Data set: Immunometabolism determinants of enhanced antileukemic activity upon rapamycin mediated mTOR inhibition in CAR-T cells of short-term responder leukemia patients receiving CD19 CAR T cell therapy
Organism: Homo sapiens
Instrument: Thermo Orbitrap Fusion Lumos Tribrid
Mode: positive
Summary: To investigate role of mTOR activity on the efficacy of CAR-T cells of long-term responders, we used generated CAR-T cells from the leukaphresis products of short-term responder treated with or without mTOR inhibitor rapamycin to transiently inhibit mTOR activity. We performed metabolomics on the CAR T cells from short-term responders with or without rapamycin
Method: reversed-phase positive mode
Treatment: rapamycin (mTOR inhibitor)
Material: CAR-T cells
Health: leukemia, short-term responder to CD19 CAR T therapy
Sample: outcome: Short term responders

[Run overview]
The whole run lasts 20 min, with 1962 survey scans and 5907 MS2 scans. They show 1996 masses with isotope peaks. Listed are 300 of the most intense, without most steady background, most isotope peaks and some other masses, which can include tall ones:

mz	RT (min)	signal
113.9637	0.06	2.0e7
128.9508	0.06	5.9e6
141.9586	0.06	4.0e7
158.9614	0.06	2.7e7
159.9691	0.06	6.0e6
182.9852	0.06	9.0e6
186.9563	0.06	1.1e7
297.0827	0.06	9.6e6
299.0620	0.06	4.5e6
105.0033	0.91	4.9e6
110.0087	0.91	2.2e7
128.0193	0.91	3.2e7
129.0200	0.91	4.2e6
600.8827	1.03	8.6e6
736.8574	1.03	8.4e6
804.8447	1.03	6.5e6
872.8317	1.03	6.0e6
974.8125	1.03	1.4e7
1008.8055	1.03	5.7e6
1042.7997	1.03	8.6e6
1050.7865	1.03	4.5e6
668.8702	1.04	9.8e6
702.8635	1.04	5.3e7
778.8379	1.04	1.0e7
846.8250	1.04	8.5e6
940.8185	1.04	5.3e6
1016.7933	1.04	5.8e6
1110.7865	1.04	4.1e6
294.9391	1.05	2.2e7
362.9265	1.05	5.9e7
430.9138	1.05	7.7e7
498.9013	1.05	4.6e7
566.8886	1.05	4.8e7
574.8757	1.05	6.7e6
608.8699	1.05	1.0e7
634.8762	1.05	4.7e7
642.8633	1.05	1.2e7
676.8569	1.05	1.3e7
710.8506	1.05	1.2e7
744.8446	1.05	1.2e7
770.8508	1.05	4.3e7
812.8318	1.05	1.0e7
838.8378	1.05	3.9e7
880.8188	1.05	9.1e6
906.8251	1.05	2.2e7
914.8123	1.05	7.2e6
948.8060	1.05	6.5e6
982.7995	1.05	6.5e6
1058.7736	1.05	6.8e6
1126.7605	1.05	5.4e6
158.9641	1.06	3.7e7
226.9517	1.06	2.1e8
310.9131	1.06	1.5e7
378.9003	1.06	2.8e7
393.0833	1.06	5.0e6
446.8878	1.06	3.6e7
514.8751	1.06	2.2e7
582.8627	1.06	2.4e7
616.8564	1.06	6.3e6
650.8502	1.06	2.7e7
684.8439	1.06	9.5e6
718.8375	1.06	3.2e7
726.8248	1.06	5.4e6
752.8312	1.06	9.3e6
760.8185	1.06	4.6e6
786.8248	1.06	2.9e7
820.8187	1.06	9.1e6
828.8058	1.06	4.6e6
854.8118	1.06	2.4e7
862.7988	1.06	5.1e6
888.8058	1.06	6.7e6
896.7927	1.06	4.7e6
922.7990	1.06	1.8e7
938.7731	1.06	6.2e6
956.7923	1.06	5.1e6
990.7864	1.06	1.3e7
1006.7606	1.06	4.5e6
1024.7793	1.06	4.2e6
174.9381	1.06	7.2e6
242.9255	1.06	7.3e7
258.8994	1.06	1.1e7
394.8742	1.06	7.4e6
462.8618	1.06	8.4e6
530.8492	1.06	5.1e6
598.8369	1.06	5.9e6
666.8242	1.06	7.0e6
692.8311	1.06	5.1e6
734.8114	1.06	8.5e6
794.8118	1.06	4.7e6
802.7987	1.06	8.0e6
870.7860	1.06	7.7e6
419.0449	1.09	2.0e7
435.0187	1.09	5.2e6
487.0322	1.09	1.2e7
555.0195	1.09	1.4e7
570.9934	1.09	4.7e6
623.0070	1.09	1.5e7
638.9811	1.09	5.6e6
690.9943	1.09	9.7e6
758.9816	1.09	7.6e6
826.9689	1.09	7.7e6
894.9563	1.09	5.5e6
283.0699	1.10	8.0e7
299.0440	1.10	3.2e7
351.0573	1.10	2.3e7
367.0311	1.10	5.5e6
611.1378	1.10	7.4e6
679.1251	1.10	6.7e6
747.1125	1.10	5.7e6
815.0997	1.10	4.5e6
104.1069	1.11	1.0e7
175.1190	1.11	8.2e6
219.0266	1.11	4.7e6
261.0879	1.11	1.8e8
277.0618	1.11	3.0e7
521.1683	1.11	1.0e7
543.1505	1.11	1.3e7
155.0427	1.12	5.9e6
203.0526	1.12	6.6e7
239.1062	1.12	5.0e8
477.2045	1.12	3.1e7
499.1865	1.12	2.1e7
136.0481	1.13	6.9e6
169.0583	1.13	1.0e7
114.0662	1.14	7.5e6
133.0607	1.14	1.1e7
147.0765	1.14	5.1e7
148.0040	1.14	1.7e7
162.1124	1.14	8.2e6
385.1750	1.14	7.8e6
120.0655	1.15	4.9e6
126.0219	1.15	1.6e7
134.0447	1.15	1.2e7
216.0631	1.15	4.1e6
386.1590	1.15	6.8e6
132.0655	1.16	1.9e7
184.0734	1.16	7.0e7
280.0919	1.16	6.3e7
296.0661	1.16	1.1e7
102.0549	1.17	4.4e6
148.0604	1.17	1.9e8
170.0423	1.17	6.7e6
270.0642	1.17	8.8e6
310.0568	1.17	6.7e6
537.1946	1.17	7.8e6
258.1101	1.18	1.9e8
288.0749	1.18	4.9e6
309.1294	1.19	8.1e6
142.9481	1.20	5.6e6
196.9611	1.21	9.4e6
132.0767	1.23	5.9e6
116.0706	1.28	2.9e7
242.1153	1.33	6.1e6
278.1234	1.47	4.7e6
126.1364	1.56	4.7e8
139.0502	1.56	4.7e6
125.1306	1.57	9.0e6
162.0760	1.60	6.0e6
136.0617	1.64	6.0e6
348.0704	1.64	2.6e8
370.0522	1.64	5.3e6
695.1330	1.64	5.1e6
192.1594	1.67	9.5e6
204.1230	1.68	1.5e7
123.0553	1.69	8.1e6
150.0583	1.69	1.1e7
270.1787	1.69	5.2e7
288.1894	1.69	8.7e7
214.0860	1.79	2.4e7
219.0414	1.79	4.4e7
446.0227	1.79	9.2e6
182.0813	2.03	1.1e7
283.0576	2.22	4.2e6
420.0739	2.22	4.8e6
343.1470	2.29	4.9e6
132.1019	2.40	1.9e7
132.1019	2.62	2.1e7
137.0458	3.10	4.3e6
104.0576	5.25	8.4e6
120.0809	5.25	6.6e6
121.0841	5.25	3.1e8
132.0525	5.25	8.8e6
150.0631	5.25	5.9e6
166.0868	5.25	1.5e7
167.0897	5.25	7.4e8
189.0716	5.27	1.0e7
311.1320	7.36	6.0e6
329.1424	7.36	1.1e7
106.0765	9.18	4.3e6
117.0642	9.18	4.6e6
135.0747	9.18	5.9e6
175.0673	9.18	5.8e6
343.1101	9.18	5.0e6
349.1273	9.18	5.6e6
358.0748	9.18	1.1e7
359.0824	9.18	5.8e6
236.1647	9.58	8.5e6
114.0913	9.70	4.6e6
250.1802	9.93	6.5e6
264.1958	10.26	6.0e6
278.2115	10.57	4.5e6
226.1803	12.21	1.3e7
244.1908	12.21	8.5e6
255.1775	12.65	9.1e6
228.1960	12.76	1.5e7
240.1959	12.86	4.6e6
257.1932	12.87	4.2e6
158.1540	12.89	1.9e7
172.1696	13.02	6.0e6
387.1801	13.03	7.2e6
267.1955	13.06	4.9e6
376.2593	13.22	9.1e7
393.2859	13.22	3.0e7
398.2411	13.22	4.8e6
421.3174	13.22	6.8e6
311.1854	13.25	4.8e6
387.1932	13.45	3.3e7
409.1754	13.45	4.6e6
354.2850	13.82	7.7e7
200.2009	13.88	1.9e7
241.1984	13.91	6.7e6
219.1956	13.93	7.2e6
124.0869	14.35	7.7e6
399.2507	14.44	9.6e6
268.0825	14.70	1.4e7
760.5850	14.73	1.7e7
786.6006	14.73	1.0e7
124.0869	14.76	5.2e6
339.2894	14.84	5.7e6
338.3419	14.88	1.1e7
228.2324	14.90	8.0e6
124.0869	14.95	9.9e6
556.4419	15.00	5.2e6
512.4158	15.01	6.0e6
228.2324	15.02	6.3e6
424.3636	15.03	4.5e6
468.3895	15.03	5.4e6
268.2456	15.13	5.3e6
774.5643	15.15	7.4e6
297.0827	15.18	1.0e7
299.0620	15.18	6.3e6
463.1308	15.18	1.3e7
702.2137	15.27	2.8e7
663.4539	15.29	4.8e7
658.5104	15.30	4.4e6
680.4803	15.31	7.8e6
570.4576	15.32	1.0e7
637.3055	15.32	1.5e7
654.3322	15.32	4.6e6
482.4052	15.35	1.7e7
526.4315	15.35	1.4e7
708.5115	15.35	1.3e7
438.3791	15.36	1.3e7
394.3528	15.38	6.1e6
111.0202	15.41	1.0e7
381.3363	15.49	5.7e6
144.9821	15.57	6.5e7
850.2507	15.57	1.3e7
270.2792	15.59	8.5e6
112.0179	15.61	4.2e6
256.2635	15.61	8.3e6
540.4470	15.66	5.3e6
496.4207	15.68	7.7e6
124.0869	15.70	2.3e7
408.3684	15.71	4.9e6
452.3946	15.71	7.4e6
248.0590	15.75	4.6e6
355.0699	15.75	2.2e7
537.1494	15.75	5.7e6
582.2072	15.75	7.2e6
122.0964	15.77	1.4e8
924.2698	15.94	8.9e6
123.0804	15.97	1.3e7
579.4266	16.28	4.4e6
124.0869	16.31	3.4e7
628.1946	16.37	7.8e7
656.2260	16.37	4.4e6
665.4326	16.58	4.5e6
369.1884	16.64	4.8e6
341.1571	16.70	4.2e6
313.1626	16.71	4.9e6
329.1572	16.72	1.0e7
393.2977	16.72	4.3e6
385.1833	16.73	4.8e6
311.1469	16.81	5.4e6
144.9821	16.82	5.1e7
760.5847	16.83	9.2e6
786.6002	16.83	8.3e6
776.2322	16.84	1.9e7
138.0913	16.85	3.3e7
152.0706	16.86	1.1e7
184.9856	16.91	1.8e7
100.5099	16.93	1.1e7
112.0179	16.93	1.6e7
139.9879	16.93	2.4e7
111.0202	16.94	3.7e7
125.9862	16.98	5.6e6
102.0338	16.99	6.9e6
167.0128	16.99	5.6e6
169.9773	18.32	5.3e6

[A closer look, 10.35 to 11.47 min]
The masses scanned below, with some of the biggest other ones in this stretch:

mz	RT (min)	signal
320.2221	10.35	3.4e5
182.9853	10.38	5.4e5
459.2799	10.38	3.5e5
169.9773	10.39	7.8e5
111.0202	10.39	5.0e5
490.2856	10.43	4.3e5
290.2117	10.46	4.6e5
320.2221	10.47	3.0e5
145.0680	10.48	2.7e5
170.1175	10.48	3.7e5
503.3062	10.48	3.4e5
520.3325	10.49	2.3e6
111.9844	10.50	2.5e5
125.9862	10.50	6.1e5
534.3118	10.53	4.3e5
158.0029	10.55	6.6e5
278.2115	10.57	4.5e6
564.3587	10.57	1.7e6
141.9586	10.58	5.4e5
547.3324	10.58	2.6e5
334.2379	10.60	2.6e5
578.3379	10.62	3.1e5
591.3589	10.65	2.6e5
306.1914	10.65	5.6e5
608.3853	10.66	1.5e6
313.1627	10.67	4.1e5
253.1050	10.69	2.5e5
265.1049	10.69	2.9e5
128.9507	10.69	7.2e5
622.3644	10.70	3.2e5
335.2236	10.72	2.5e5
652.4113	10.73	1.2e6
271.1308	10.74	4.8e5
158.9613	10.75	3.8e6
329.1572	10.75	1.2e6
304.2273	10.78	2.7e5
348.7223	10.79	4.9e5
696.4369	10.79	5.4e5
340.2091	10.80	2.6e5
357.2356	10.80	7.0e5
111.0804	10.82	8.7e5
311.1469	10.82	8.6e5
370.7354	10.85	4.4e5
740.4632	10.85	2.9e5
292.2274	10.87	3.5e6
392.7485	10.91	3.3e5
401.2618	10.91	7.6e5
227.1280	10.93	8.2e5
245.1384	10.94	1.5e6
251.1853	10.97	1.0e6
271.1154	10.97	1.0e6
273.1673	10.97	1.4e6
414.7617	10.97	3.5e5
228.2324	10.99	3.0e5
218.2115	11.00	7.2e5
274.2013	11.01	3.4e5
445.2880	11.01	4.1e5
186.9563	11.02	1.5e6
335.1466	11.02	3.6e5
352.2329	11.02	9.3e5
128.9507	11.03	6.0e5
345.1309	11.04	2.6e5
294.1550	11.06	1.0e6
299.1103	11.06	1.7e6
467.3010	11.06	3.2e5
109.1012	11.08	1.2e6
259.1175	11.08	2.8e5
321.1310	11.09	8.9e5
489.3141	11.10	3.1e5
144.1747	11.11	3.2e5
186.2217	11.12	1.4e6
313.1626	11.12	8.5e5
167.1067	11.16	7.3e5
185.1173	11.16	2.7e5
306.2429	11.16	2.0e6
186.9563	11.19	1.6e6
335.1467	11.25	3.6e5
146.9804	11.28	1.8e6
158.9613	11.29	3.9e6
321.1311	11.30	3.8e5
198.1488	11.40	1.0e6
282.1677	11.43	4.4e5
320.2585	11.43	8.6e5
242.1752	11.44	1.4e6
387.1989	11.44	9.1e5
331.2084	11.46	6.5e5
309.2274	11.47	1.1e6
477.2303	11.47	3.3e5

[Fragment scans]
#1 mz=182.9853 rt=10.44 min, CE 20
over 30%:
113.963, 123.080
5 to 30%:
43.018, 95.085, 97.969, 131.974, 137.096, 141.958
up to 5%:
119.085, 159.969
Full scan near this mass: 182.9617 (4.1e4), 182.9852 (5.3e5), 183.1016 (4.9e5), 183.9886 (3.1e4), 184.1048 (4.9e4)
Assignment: Likely inorganic or metal-containing ion. Confidence 0.80. The spectrum may be mixed.

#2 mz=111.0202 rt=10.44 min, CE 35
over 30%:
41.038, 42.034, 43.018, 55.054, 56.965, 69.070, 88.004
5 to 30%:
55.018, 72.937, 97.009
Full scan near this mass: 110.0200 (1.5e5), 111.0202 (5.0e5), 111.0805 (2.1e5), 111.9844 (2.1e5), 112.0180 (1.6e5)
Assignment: By mass alone: 55.018 C3H3O+, 43.018 C2H3O+. The spectrum may be mixed.

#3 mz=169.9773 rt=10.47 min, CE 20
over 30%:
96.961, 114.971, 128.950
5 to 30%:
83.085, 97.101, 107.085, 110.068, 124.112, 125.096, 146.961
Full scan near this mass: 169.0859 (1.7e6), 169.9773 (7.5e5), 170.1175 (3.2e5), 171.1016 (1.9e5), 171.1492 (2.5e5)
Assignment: Likely inorganic or metal-containing ion. Confidence 0.80.

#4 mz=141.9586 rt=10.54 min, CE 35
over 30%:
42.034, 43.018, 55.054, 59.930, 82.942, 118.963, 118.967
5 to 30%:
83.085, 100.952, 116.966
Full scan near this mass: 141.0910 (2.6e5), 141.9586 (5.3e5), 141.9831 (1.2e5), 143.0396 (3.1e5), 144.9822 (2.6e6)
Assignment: Likely inorganic or metal-containing ion. Confidence 0.80.

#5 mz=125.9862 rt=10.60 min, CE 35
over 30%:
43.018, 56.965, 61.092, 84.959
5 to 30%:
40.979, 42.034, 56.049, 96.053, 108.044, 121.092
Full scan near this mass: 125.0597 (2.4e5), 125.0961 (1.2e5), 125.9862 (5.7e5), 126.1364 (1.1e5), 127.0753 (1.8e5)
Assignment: Likely inorganic or metal-containing ion. A better scan would help confirm this. Confidence 0.78.

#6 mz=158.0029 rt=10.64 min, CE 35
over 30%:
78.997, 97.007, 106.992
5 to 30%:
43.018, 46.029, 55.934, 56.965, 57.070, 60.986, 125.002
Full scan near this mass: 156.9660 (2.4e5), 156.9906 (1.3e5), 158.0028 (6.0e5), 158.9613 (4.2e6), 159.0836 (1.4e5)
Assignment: By mass alone: 43.018 C2H3O+.

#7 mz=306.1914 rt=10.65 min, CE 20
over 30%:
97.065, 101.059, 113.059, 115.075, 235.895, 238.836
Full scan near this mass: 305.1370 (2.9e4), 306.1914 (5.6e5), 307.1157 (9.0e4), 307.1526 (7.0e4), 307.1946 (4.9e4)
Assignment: C14H28NO6+; most likely C14H24O6 as [M+NH4]+. No structure assigned. This ion alone may not settle the call. Confidence 0.80.
Peak formulas, by exact mass: 97.065: C6H9O+; 101.059: C5H9O2+; 113.059: C6H9O2+ (loss of C8H19NO4); 115.075: C6H11O2+ (loss of C8H17NO4)

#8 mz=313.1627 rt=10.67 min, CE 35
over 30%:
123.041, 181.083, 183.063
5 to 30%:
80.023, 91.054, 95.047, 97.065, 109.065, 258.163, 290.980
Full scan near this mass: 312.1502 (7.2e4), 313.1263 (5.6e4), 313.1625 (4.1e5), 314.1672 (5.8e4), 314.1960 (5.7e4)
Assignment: C14H26NaO6+; most likely C14H26O6 as [M+Na]+. No structure assigned. Confidence 0.83.
Peak formulas, by exact mass: 91.054: C7H7+; 95.047: C4H8NaO+; 97.065: C6H9O+; 109.065: C7H9O+; 123.041: C5H8NaO2+ (loss of C9H18O4); 181.083: C8H14NaO3+ (loss of C6H12O3); 183.063: C7H12NaO4+ (loss of C7H14O2)

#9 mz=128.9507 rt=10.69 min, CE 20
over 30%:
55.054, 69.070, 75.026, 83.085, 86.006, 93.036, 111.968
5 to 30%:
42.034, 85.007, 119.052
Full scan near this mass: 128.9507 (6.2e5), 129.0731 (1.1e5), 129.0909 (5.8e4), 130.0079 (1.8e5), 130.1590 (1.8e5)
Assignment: Not annotated.

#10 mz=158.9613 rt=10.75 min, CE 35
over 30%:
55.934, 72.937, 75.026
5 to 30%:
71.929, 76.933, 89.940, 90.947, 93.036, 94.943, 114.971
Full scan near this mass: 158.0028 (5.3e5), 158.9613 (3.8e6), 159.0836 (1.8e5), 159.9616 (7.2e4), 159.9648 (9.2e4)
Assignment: Likely salt cluster ion. Confidence 0.97.

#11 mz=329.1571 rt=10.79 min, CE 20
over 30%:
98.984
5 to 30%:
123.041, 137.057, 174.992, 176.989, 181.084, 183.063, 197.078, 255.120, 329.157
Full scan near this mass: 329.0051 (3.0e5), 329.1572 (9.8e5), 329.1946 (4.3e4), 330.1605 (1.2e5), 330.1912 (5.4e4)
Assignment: Tentative composition C14H26NaO7+. This ion alone may not settle the call. Confidence 0.82.
Peak formulas, by exact mass: 123.041: C5H8NaO2+; 137.057: C6H10NaO2+ (loss of C8H16O5); 181.084: C8H14NaO3+ (loss of C6H12O4); 183.063: C7H12NaO4+ (loss of C7H14O3); 197.078: C8H14NaO4+ (loss of C6H12O3); 255.120: C11H20NaO5+ (loss of C3H6O2); 329.157: C14H26NaO7+ precursor

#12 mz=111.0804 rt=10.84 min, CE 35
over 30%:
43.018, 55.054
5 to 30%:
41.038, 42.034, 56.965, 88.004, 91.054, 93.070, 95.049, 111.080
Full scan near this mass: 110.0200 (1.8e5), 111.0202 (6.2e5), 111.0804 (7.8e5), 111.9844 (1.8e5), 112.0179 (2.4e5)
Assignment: C7H11O+; most likely C7H10O as [M+H]+. No structure assigned. Confidence 0.90. The spectrum may be mixed.
Peak formulas, by exact mass: 41.038: C3H5+ (loss of C4H6O); 43.018: C2H3O+ (loss of C5H8); 55.054: C4H7+ (loss of C3H4O); 93.070: C7H9+ (loss of H2O); 95.049: C6H7O+ (loss of CH4); 111.080: C7H11O+ precursor

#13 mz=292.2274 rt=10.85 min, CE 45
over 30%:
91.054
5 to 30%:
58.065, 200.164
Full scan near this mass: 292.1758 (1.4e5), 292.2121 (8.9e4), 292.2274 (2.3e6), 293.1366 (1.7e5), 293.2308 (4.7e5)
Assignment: C18H30NO2+; most likely C18H30NO2 as [M]+. No structure assigned. Confidence 0.92.
Ranked candidates for C18H30NO2 [M]+: 13% C[N+](C)(CCCCCCCCC(=O)O)Cc1ccccc1 (in silico); 87% something else
Peak formulas, by exact mass: 58.065: C3H8N+; 91.054: C7H7+; 200.164: C11H22NO2+ (loss of C7H8)

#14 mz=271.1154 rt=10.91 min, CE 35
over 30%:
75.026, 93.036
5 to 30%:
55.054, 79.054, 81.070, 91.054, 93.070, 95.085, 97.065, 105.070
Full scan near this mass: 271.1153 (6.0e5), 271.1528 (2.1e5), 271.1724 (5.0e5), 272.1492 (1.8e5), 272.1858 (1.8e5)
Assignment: Tentative composition C11H20NaO6+. This spectrum alone may not be enough to confirm it. Confidence 0.52. The spectrum may be mixed.
Peak formulas, by exact mass: 55.054: C4H7+; 79.054: C6H7+; 81.070: C6H9+ (loss of C5H11NaO6); 91.054: C7H7+; 93.070: C7H9+; 95.085: C7H11+ (loss of C4H9NaO6); 97.065: C6H9O+ (loss of C5H11NaO5); 105.070: C8H9+

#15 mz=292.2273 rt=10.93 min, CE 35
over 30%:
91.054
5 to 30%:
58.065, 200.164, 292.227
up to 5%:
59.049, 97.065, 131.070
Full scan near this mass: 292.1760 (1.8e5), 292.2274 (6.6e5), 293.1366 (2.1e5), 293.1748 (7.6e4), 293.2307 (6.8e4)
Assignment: C18H30NO2+; most likely C18H30NO2 as [M]+. No structure assigned. Confidence 0.92.
Ranked candidates for C18H30NO2 [M]+: 13% C[N+](C)(CCCCCCCCC(=O)O)Cc1ccccc1 (in silico); 87% something else
Peak formulas, by exact mass: 58.065: C3H8N+; 91.054: C7H7+; 200.164: C11H22NO2+ (loss of C7H8); 292.227: C18H30NO2+ precursor

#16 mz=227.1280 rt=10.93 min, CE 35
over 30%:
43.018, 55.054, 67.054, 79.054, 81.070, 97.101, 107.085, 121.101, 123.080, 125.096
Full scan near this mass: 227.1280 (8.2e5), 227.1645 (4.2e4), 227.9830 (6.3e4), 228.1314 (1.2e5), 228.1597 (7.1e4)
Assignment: C12H19O4+; most likely C12H18O4 as [M+H]+. No structure assigned. Confidence 0.85.
Ranked candidates for C12H18O4 [M+H]+: 15% C#CCOC(=O)CCCCCCCC(=O)O (in silico); 85% something else
Peak formulas, by exact mass: 43.018: C2H3O+ (loss of C10H16O3); 55.054: C4H7+ (loss of C8H12O4); 67.054: C5H7+ (loss of C7H12O4); 79.054: C6H7+ (loss of C6H12O4); 81.070: C6H9+ (loss of C6H10O4); 97.101: C7H13+ (loss of C5H6O4); 107.085: C8H11+ (loss of C4H8O4); 121.101: C9H13+ (loss of C3H6O4); 123.080: C8H11O+ (loss of C4H8O3); 125.096: C8H13O+ (loss of C4H6O3)

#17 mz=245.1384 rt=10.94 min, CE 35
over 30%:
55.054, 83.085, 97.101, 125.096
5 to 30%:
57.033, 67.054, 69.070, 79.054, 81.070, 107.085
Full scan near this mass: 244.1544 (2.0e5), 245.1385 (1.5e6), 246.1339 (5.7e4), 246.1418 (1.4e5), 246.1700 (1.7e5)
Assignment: C12H21O5+; most likely C12H20O5 as [M+H]+. No structure assigned. Confidence 0.72.
Peak formulas, by exact mass: 55.054: C4H7+ (loss of C8H14O5); 57.033: C3H5O+ (loss of C9H16O4); 67.054: C5H7+ (loss of C7H14O5); 69.070: C5H9+ (loss of C7H12O5); 79.054: C6H7+ (loss of C6H14O5); 81.070: C6H9+ (loss of C6H12O5); 83.085: C6H11+ (loss of C6H10O5); 97.101: C7H13+ (loss of C5H8O5); 107.085: C8H11+ (loss of C4H10O5); 125.096: C8H13O+ (loss of C4H8O4)

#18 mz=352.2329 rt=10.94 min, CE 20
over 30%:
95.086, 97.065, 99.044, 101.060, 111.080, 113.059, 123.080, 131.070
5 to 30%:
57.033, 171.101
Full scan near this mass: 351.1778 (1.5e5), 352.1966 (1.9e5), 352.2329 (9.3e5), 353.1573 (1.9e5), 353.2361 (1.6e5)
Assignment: The ion is C16H34NO7+. Confidence 0.98.
Peak formulas, by exact mass: 57.033: C3H5O+; 95.086: C7H11+; 97.065: C6H9O+; 99.044: C5H7O2+; 101.060: C5H9O2+; 111.080: C7H11O+; 113.059: C6H9O2+; 123.080: C8H11O+; 131.070: C6H11O3+; 171.101: C9H15O3+

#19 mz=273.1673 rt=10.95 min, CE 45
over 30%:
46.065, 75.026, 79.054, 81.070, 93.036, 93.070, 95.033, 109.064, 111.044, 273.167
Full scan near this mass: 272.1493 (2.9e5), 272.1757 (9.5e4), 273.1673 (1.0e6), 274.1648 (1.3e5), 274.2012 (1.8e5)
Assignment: C12H26NaO5+; most likely C12H26O5 as [M+Na]+. No structure assigned. Confidence 0.92. Class: Organooxygen compounds. This ion alone may not settle the call.
Peak formulas, by exact mass: 79.054: C6H7+; 81.070: C6H9+; 93.070: C7H9+; 95.033: C2H7O4+ (loss of C10H19NaO); 109.064: C7H9O+; 111.044: C6H7O2+; 273.167: C12H26NaO5+ precursor

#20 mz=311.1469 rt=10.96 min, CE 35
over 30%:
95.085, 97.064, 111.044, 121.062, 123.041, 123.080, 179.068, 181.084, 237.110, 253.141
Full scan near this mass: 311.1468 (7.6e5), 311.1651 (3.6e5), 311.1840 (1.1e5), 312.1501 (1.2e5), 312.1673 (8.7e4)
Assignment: C14H24NaO6+; most likely C14H24O6 as [M+Na]+. No structure assigned. A better scan would help confirm this. Confidence 0.90.
Peak formulas, by exact mass: 95.085: C7H11+; 97.064: C6H9O+; 111.044: C6H7O2+; 121.062: C6H10NaO+ (loss of C8H14O5); 123.041: C5H8NaO2+ (loss of C9H16O4); 123.080: C8H11O+ (loss of C6H13NaO5); 179.068: C8H12NaO3+ (loss of C6H12O3); 181.084: C8H14NaO3+ (loss of C6H10O3); 237.110: C11H18NaO4+ (loss of C3H6O2); 253.141: C12H22NaO4+ (loss of C2H2O2)

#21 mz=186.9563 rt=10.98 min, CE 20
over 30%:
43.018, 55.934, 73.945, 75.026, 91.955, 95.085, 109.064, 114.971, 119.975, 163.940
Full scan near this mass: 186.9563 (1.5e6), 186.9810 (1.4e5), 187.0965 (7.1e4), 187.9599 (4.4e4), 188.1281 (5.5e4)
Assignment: Likely inorganic or metal-containing ion. Confidence 0.80.

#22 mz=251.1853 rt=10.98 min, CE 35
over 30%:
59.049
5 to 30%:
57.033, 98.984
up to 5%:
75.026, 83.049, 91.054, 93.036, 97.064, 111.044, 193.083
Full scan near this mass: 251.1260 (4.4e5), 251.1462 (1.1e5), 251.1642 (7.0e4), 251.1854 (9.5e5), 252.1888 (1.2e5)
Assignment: Elutes with scan 19, and together they fit one molecule, C12H26O5, as [M+Na]+ there and [M+H]+ here. The ion is then C12H27O5+.
Ranked candidates for C12H26O5 [M+H]+: 48% Tetrapropylene glycol, CC(O)COC(C)COC(C)COC(C)CO; 5% CC(O)COCC(C)OC(C)COCC(C)O; 4% 1-[2-[2-(2-hydroxypropoxy)propoxy]propoxy]propan-2-ol, CC(O)COCC(C)OCC(C)OCC(C)O; 4% CC(O)COC(C)COCC(C)OCC(C)O; 39% something else
Peak formulas, by exact mass: 57.033: C3H5O+; 59.049: C3H7O+ (loss of C9H20O4)

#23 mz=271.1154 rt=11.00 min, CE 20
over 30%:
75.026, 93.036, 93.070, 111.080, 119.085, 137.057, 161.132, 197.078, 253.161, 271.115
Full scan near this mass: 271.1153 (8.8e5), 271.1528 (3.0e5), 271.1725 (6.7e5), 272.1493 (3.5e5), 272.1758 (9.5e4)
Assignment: Tentative composition C11H20NaO6+. This spectrum alone may not be enough to confirm it. Confidence 0.69. The spectrum may be mixed.
Peak formulas, by exact mass: 93.070: C7H9+; 111.080: C7H11O+ (loss of C4H9NaO5); 119.085: C9H11+; 137.057: C6H10NaO2+ (loss of C5H10O4); 197.078: C8H14NaO4+ (loss of C3H6O2); 271.115: C11H20NaO6+ precursor

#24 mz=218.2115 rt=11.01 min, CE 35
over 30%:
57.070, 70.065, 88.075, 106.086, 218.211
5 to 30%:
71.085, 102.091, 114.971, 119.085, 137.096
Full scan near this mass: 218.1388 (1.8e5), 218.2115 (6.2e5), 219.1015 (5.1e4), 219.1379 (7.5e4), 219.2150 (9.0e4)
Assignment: The ion is C12H28NO2+. Confidence 1.00. Class: Organonitrogen compounds.
Peak formulas, by exact mass: 57.070: C4H9+ (loss of C8H19NO2); 70.065: C4H8N+; 71.085: C5H11+ (loss of C7H17NO2); 88.075: C4H10NO+ (loss of C8H18O); 102.091: C5H12NO+ (loss of C7H16O); 106.086: C4H12NO2+ (loss of C8H16); 218.211: C12H28NO2+ precursor

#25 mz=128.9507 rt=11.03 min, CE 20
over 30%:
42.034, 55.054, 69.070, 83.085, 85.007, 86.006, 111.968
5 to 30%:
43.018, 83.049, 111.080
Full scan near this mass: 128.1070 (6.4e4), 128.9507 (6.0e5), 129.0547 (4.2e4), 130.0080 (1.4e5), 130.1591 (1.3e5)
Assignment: No confident match or formula.

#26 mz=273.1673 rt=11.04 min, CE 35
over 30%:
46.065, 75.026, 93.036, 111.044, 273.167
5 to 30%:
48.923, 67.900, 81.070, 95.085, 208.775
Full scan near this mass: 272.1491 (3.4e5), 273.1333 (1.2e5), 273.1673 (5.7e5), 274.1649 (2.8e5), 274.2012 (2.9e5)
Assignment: The ion is C12H26NaO5+. This ion alone may not settle the call. Much of the strong signal is not assigned to this ion.

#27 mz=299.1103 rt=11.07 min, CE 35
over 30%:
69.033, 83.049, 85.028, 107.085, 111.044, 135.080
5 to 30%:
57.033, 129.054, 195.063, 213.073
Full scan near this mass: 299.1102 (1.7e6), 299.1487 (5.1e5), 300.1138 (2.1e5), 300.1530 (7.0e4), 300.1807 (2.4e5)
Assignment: [M+Na]+ of C12H20O7; best candidate, uncertain: 3R-[3R-(3R-Hydroxybutyryloxy)-butyryloxy)buteric acid, CC(O)CC(=O)OC(C)CC(=O)OC(C)CC(=O)O. This ion alone may not settle the call. Confidence 0.65.
Peak formulas, by exact mass: 57.033: C3H5O+; 69.033: C4H5O+; 83.049: C5H7O+; 85.028: C4H5O2+; 107.085: C8H11+ (loss of C4H9NaO7); 111.044: C6H7O2+ (loss of C6H13NaO5); 129.054: C6H9O3+ (loss of C6H11NaO4); 135.080: C9H11O+; 195.063: C8H12NaO4+ (loss of C4H8O3); 213.073: C8H14NaO5+ (loss of C4H6O2)

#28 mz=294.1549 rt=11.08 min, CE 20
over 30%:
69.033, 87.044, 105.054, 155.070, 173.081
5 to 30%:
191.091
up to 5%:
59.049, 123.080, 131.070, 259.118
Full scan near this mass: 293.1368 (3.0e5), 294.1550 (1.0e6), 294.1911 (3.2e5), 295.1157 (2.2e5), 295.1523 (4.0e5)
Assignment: Elutes with scan 27, and the two masses fit one molecule, C12H20O7, as [M+Na]+ there and [M+NH4]+ here. [M+NH4]+ of C12H20O7, probably 3R-[3R-(3R-Hydroxybutyryloxy)-butyryloxy)buteric acid, CC(O)CC(=O)OC(C)CC(=O)OC(C)CC(=O)O. Confidence 0.70.
Ranked candidates for C12H20O7 [M+NH4]+: 70% 3R-[3R-(3R-Hydroxybutyryloxy)-butyryloxy)buteric acid, CC(O)CC(=O)OC(C)CC(=O)OC(C)CC(=O)O; 4% 2-[3-(4-hydroxybutanoyloxy)butanoyloxy]butanoic acid, CCC(OC(=O)CC(C)OC(=O)CCCO)C(=O)O; 26% something else
Peak formulas, by exact mass: 69.033: C4H5O+; 87.044: C4H7O2+; 105.054: C4H9O3+ (loss of C8H15NO4); 131.070: C6H11O3+ (piece *C(C)OC(=O)CC(C)O); 155.070: C8H11O3+; 173.081: C8H13O4+ (loss of C4H11NO3); 191.091: C8H15O5+ (loss of C4H9NO2); 259.118: C12H19O6+ (loss of H2O + NH3)

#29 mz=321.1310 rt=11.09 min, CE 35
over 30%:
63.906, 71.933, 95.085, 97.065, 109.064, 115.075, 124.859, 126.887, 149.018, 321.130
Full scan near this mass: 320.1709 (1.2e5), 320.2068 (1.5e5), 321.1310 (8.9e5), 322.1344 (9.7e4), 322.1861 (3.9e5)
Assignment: The ion is C15H22NaO6+. This ion alone may not settle the call. Much of the strong signal is not assigned to this ion.

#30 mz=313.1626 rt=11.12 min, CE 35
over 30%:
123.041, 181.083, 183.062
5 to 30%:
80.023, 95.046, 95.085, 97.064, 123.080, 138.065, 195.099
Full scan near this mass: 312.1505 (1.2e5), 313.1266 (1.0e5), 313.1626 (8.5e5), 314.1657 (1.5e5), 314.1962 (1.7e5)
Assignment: C14H26NaO6+; most likely C14H26O6 as [M+Na]+. No structure assigned. Confidence 0.86.
Peak formulas, by exact mass: 95.046: C4H8NaO+; 95.085: C7H11+; 97.064: C6H9O+; 123.041: C5H8NaO2+ (loss of C9H18O4); 123.080: C8H11O+; 181.083: C8H14NaO3+ (loss of C6H12O3); 183.062: C7H12NaO4+ (loss of C7H14O2); 195.099: C9H16NaO3+ (loss of C5H10O3)

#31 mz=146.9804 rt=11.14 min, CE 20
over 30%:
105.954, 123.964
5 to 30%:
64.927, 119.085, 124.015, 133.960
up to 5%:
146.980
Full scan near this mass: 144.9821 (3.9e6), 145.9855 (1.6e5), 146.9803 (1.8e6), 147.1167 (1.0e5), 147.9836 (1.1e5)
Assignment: Likely inorganic or metal-containing ion. Confidence 0.80.

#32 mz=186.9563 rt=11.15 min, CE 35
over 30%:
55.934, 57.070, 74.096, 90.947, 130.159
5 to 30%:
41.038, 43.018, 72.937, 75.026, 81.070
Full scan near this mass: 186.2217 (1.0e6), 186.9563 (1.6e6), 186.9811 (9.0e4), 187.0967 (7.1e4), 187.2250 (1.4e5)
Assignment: Likely iron adduct ion: FeC4H5NO4+. Confidence 0.89.

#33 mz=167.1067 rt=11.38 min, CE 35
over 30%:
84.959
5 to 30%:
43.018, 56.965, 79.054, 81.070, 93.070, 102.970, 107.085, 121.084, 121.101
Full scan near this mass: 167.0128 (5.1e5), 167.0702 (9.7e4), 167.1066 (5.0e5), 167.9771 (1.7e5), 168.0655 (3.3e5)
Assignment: C10H15O2+; most likely C10H14O2 as [M+H]+. No structure assigned. Much of the strong signal is not assigned to this ion. The spectrum may be mixed.

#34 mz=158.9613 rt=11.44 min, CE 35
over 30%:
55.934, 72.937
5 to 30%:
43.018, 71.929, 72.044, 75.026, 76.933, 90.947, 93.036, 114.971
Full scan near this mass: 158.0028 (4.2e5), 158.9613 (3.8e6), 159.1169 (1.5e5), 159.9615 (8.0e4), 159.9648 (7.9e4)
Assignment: Likely salt cluster ion. Confidence 0.97.

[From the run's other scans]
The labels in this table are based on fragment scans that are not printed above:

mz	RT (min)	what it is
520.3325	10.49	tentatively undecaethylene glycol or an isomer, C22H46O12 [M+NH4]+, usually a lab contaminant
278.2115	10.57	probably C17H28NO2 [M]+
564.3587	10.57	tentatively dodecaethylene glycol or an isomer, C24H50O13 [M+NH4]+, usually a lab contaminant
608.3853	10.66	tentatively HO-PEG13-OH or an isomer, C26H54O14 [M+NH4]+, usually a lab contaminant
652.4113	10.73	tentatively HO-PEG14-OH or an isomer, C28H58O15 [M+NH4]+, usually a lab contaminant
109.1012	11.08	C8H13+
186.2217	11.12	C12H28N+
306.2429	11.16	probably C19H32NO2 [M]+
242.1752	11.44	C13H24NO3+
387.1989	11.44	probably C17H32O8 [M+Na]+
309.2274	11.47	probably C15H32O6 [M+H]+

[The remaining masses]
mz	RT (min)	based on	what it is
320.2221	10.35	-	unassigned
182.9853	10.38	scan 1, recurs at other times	probably an inorganic or metal-containing ion (perhaps background, or a peak's tail)
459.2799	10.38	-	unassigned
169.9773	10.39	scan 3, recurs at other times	probably an inorganic or metal-containing ion (perhaps background, or a peak's tail)
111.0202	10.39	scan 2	unassigned
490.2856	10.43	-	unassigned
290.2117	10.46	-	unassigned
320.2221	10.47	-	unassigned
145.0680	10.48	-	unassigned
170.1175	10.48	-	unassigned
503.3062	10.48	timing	probably [M+H]+ of the molecule that gives 520.3325 (tentatively undecaethylene glycol or an isomer), usually a lab contaminant
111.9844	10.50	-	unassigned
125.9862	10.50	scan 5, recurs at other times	probably an inorganic or metal-containing ion (perhaps background, or a peak's tail)
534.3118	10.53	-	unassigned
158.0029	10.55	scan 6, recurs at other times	unassigned (perhaps background, or a peak's tail)
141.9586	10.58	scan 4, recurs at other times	probably an inorganic or metal-containing ion (perhaps background, or a peak's tail)
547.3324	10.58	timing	probably [M+H]+ of the molecule that gives 564.3587 (tentatively dodecaethylene glycol or an isomer), usually a lab contaminant
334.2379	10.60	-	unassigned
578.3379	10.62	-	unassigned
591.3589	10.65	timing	probably [M+H]+ of the molecule that gives 608.3853 (tentatively HO-PEG13-OH or an isomer), usually a lab contaminant
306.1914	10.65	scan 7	probably C14H24O6 [M+NH4]+
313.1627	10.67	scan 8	probably C14H26O6 [M+Na]+
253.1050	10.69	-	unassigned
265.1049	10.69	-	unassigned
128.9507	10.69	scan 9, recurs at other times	unassigned (perhaps background, or a peak's tail)
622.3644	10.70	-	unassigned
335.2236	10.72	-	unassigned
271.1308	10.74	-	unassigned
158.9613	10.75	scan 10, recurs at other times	probably a salt cluster ion (perhaps background, or a peak's tail)
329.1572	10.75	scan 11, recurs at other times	tentatively C14H26NaO7+ (perhaps background, or a peak's tail)
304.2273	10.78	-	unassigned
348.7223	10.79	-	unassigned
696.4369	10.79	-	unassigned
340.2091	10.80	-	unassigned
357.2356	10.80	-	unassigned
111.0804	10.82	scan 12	probably C7H10O [M+H]+ (the spectrum may be mixed)
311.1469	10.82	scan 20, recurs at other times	probably C14H24O6 [M+Na]+ (perhaps background, or a peak's tail)
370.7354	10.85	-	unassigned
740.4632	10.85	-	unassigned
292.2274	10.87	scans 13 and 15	probably C18H30NO2 [M]+
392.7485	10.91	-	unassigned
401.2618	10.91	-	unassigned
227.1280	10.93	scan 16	probably C12H18O4 [M+H]+
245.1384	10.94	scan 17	probably C12H20O5 [M+H]+
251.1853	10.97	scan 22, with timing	probably [M+H]+ of the molecule that gives 273.1673 (C12H26O5)
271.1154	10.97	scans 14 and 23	tentatively C11H20NaO6+ (the spectrum may be mixed)
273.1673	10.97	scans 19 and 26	probably C12H26O5 [M+Na]+
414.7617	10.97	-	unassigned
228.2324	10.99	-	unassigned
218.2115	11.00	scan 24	C12H28NO2+
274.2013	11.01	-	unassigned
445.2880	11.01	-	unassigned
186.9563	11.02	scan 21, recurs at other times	probably an inorganic or metal-containing ion (perhaps background, or a peak's tail)
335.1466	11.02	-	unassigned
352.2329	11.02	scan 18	C16H34NO7+
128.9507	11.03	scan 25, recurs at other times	unassigned (perhaps background, or a peak's tail)
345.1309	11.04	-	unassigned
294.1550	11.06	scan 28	likely 3R-[3R-(3R-Hydroxybutyryloxy)-butyryloxy)buteric acid, C12H20O7 [M+NH4]+
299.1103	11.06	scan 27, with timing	probably [M+Na]+ of the molecule that gives 294.1550 (C12H20O7)
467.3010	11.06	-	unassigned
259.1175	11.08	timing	probably [M+H-H2O]+ of the molecule that gives 294.1550 (C12H20O7)
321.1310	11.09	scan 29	probably C15H22NaO6+ (the spectrum may be mixed)
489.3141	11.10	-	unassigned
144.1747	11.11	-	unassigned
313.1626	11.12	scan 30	probably C14H26O6 [M+Na]+
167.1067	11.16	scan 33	probably C10H14O2 [M+H]+ (the spectrum may be mixed)
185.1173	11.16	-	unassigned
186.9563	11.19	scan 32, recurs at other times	probably an iron adduct ion (perhaps background, or a peak's tail)
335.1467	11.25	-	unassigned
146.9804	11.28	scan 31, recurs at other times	probably an inorganic or metal-containing ion (perhaps background, or a peak's tail)
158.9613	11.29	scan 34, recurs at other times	probably a salt cluster ion (perhaps background, or a peak's tail)
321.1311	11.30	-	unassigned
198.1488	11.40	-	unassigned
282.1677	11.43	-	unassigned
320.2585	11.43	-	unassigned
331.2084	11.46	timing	probably [M+Na]+ of the molecule that gives 309.2274 (C15H32O6)
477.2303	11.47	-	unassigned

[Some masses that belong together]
- At 10.49 min, 2 masses probably come from one molecule, tentatively undecaethylene glycol or an isomer (C22H46O12), usually a lab contaminant: 520.3325 [M+NH4]+ and 503.3062 [M+H]+.
- At 10.57 min, 2 masses probably come from one molecule, tentatively dodecaethylene glycol or an isomer (C24H50O13), usually a lab contaminant: 564.3587 [M+NH4]+ and 547.3324 [M+H]+.
- At 10.66 min, 2 masses probably come from one molecule, tentatively HO-PEG13-OH or an isomer (C26H54O14), usually a lab contaminant: 608.3853 [M+NH4]+ and 591.3589 [M+H]+.
- At 10.97 min, 2 masses probably come from one molecule, C12H26O5: 273.1673 [M+Na]+ and 251.1853 [M+H]+.
- At 11.06 min, 3 masses probably come from one molecule, likely 3R-[3R-(3R-Hydroxybutyryloxy)-butyryloxy)buteric acid (C12H20O7): 294.1550 [M+NH4]+, 299.1103 [M+Na]+ and 259.1175 [M+H-H2O]+.
- At 11.47 min, 2 masses probably come from one molecule, C15H32O6: 309.2274 [M+H]+ and 331.2084 [M+Na]+.